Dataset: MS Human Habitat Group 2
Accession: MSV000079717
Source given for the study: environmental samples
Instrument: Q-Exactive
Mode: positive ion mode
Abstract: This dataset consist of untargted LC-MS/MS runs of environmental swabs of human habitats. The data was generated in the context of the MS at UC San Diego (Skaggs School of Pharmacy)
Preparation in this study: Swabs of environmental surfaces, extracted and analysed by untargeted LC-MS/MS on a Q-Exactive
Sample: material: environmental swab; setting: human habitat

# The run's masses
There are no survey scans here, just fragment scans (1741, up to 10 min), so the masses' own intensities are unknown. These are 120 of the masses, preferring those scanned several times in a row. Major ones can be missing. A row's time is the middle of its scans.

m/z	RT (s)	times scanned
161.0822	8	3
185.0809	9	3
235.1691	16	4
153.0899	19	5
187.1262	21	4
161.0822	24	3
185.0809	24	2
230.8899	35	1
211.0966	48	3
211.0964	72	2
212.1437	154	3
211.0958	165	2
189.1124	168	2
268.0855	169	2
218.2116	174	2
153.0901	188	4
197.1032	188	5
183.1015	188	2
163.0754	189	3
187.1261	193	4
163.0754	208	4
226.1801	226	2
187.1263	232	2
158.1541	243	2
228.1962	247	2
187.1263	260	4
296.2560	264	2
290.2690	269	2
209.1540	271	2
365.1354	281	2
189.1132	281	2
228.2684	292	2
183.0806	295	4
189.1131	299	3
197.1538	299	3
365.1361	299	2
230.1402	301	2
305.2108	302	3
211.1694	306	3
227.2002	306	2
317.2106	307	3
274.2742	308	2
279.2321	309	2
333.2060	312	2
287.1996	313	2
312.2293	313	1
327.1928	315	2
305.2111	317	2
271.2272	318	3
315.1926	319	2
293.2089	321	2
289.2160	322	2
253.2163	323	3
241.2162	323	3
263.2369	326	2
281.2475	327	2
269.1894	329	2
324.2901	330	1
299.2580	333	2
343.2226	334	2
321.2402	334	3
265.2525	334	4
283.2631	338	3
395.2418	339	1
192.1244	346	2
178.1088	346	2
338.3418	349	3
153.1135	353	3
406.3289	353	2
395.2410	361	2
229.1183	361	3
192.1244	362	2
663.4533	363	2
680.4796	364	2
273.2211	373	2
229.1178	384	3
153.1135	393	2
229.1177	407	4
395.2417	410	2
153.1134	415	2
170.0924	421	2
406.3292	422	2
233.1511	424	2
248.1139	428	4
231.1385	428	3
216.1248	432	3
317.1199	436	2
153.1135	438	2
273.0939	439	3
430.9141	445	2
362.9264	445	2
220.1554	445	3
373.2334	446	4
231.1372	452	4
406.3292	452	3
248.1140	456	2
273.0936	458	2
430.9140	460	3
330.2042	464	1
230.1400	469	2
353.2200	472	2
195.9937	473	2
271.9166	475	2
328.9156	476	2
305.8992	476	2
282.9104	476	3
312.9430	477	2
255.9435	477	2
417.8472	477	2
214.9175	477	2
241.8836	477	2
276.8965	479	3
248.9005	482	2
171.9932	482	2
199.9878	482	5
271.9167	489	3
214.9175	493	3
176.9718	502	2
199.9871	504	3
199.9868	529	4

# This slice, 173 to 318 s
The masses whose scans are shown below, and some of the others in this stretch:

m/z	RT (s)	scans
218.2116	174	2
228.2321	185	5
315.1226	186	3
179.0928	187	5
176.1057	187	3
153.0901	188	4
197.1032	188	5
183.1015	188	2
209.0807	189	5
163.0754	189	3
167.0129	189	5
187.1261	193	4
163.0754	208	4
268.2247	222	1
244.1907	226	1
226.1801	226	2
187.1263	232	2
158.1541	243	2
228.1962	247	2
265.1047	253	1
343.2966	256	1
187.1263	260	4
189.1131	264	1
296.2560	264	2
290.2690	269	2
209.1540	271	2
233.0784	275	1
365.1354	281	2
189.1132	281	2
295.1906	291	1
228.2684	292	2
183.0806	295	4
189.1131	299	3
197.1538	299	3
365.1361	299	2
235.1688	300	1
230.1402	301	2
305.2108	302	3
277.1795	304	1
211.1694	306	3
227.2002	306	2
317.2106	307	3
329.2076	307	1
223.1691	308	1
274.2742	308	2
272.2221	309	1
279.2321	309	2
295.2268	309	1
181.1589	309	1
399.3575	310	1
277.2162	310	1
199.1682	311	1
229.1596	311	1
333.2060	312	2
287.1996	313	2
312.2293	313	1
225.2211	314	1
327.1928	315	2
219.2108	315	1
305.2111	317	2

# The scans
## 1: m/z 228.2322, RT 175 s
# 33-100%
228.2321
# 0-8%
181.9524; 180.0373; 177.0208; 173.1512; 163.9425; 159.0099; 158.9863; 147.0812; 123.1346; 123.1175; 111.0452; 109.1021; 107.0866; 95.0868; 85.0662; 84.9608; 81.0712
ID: Ion formula probably C14H30NO+.

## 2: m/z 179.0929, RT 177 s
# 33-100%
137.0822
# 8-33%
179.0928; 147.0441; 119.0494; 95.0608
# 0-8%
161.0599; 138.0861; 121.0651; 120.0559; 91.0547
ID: Ion formula probably C8H11N4O+.
Annotated peaks:
  95.0608: C5H7N2+
  120.0559: C6H6N3+
  137.0822: C6H9N4+
  147.0441: C7H5N3O+•
  179.0928: C8H11N4O+ (precursor)

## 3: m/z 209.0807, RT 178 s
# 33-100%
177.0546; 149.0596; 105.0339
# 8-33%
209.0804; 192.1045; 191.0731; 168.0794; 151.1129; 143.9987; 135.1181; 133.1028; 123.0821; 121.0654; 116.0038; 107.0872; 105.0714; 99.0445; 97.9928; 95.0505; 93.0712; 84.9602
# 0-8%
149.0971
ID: Likely formula C11H12O4 ([M+H]+, ion C11H13O4+).
Possible structures for C11H12O4 [M+H]+ (probability):
  methyl 2-methoxy-3-oxo-3-phenylpropanoate, COC(=O)C(OC)C(=O)c1ccccc1: 0.07
  3,3-dimethoxy-1-phenylpropane-1,2-dione, COC(OC)C(=O)C(=O)c1ccccc1: 0.04
  not listed: 0.89
Annotated peaks:
  93.0712: C7H9+
  95.0505: C6H7O+
  99.0445: C5H7O2+
  105.0339: C7H5O+
  121.0654: C8H9O+
  149.0596: C9H9O2+
  168.0794: C9H12O3+•
  177.0546: C10H9O3+
  209.0804: C11H13O4+ (precursor)

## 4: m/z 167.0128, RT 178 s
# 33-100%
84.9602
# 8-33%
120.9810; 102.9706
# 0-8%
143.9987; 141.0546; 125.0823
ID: Reads as inorganic or metal-containing ion.

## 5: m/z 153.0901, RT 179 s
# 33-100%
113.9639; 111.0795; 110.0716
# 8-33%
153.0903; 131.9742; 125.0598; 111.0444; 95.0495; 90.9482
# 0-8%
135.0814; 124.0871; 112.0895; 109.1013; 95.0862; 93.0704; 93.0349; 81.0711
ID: Ion formula probably C9H13O2+. May be an in-source fragment.

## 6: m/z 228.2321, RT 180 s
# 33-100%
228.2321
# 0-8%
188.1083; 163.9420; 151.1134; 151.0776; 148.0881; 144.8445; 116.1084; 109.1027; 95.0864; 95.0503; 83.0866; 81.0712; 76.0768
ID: Ion formula probably C14H30NO+.

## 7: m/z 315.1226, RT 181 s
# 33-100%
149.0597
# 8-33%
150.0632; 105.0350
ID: Likely Diethylene glycol dibenzoate, O=C(OCCOCCOC(=O)c1ccccc1)c1ccccc1 or a close isomer (C18H18O5, [M+H]+).
Possible structures for C18H18O5 [M+H]+ (probability):
  Diethylene glycol dibenzoate, O=C(OCCOCCOC(=O)c1ccccc1)c1ccccc1: 0.42
  not listed: 0.58
Annotated peaks:
  149.0597: C9H9O2+

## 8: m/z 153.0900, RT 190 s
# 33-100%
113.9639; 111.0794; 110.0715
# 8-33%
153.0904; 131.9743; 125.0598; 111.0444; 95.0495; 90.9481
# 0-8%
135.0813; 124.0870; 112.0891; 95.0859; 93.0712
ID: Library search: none. No confident formula. Neutral losses: C2H4 to 125.0598, C2H2O to 111.0794, C3H6 to 111.0444. Low-mass fragments fit 135.0813 C9H11O+, 124.0870 C6H10N3+, 111.0444 C6H7O2+, 110.0715 C5H8N3+, 95.0859 C7H11+, 95.0495 C6H7O+.

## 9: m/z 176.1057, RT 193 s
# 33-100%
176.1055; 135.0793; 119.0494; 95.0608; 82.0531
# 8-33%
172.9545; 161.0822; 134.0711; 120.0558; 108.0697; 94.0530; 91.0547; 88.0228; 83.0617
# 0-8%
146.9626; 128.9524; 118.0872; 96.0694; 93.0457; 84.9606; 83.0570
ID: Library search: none. No confident formula. Low-mass fragments fit 134.0711 C7H8N3+, 120.0558 C6H6N3+, 118.0872 C5H12NO2+, 91.0547 C7H7+.

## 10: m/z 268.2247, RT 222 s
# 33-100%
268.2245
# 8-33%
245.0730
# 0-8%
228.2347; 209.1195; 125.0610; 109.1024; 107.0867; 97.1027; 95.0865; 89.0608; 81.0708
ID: The ion is C14H31NNaO2+. This ion alone may not settle the call.

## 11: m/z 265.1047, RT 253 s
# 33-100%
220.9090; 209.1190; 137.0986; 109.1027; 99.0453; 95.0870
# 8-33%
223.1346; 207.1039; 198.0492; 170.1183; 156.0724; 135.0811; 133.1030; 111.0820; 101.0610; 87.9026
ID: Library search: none. No confident formula. Low-mass fragments fit 135.0811 C9H11O+.

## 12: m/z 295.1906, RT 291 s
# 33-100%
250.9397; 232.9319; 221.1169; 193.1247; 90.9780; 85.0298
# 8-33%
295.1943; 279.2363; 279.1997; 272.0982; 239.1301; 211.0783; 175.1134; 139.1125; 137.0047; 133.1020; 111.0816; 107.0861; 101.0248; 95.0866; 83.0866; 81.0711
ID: The ion is C17H27O4+.

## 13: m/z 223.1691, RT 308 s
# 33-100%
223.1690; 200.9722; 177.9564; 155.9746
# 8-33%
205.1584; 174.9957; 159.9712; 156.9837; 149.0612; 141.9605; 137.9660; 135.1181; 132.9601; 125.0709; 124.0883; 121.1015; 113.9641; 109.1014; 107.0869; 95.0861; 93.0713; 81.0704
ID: Ion formula probably C14H23O2+. Some main peaks are unassigned, so the spectrum may be mixed.

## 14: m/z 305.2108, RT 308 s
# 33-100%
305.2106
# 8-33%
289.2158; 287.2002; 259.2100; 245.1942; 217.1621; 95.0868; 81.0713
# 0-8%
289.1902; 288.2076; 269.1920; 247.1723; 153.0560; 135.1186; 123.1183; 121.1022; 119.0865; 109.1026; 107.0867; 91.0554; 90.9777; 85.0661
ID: The ion is C19H29O3+.

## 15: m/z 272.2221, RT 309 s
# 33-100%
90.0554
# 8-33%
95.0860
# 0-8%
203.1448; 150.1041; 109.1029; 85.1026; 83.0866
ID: Likely formula C15H29NO3 ([M+H]+, ion C15H30NO3+). Class: Carboxylic acids and derivatives. This scan alone may not settle the call.
Possible structures for C15H29NO3 [M+H]+ (probability):
  2-(dodecanoylamino)propanoic acid, CCCCCCCCCCCC(=O)NC(C)C(=O)O: 0.18
  3-(dodecanoylamino)propanoic acid, CCCCCCCCCCCC(=O)NCCC(=O)O: 0.10
  N-Dodecanoyl-N-methylglycine, CCCCCCCCCCCC(=O)N(C)CC(=O)O: 0.03
  not listed: 0.69
Annotated peaks:
  83.0866: C6H11+
  90.0554: C3H8NO2+
  95.0860: C7H11+

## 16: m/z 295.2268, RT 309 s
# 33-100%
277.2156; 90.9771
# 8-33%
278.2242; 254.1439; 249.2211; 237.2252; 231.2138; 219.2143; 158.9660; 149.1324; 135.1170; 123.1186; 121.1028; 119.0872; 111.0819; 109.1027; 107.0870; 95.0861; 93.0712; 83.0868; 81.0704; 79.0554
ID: The ion is C18H31O3+. This scan alone may not settle the call.

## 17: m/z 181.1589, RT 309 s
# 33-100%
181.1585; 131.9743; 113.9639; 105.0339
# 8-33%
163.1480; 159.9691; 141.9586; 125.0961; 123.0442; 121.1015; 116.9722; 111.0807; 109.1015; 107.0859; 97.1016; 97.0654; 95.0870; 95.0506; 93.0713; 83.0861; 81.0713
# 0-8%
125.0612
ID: The ion is C12H21O+. Some main peaks are unassigned, so the spectrum may be mixed.

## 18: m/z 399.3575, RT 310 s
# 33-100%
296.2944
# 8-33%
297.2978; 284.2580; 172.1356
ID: The ion is C23H47N2O3+. This scan alone may not settle the call.

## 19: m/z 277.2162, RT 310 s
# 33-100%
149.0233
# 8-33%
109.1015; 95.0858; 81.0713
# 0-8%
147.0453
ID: The ion is C18H29O2+. This scan alone may not settle the call. Some main peaks are unassigned, so the spectrum may be mixed.

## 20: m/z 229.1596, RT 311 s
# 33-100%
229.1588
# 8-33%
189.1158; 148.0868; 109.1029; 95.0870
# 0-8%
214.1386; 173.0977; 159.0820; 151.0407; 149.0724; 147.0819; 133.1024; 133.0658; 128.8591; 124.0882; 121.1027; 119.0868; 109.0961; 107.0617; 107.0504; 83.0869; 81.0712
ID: The ion is C16H21O+. May be an in-source fragment.

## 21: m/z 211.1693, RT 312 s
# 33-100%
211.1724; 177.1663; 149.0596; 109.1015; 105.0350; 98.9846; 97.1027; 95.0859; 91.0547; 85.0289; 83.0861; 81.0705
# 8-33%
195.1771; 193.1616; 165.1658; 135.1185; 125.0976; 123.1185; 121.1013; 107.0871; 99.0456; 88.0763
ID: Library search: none. No confident formula. Low-mass fragments fit 121.1013 C9H13+, 109.1015 C8H13+, 95.0859 C7H11+, 85.0289 C4H5O2+, 83.0861 C6H11+, 81.0705 C6H9+.

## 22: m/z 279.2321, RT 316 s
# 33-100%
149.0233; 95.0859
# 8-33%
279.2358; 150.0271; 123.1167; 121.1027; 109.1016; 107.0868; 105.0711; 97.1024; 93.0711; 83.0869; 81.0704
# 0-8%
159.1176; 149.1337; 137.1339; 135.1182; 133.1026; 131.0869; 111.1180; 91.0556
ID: The ion is C18H31O2+. This scan alone may not settle the call.

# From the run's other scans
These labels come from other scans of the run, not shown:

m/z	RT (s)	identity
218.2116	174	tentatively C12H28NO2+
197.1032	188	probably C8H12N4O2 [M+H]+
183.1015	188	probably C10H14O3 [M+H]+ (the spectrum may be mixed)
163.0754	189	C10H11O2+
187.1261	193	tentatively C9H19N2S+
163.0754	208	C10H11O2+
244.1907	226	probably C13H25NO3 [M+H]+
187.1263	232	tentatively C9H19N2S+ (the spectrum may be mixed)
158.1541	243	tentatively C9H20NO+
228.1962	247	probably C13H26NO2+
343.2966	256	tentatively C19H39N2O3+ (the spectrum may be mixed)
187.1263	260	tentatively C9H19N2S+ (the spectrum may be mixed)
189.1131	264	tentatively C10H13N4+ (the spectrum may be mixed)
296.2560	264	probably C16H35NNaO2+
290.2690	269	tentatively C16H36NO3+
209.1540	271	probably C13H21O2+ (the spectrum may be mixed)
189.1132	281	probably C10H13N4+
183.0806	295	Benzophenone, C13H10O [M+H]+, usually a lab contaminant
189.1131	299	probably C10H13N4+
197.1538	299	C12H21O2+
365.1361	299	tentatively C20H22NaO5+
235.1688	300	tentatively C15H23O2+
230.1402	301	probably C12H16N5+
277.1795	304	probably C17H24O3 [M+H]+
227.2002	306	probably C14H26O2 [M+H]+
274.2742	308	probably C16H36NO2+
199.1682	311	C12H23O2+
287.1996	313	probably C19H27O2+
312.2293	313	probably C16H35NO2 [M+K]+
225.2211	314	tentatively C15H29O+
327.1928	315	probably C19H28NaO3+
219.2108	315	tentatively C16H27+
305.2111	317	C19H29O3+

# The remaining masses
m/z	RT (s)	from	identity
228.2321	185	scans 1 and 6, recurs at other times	tentatively C14H30NO+ (perhaps background, or a peak's tail)
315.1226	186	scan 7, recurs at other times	likely Diethylene glycol dibenzoate or an isomer, C18H18O5 [M+H]+, usually a lab contaminant (perhaps background, or a peak's tail)
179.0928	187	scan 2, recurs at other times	tentatively C8H11N4O+ (perhaps background, or a peak's tail)
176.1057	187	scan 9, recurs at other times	unassigned (perhaps background, or a peak's tail)
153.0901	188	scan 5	tentatively C9H13O2+
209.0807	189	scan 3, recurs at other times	probably C11H12O4 [M+H]+ (perhaps background, or a peak's tail)
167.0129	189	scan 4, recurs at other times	probably an inorganic or metal-containing ion (perhaps background, or a peak's tail)
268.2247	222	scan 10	probably C14H31NNaO2+
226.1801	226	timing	probably [M+H-H2O]+ of the molecule that gives 244.1907 (C13H25NO3)
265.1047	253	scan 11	unassigned
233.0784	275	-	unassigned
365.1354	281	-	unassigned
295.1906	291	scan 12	probably C17H27O4+
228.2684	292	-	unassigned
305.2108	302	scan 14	probably C19H29O3+
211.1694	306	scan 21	unassigned
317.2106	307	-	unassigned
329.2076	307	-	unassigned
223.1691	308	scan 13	tentatively C14H23O2+ (the spectrum may be mixed)
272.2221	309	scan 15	probably C15H29NO3 [M+H]+
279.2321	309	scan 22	probably C18H31O2+
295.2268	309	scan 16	probably C18H31O3+
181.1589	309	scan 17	probably C12H21O+ (the spectrum may be mixed)
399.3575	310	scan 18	probably C23H47N2O3+
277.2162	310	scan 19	probably C18H29O2+ (the spectrum may be mixed)
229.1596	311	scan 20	probably C16H21O+
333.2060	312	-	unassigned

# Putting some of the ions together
- At 226 s, 2 masses probably come from one molecule, C13H25NO3: 244.1907 [M+H]+ and 226.1801 [M+H-H2O]+.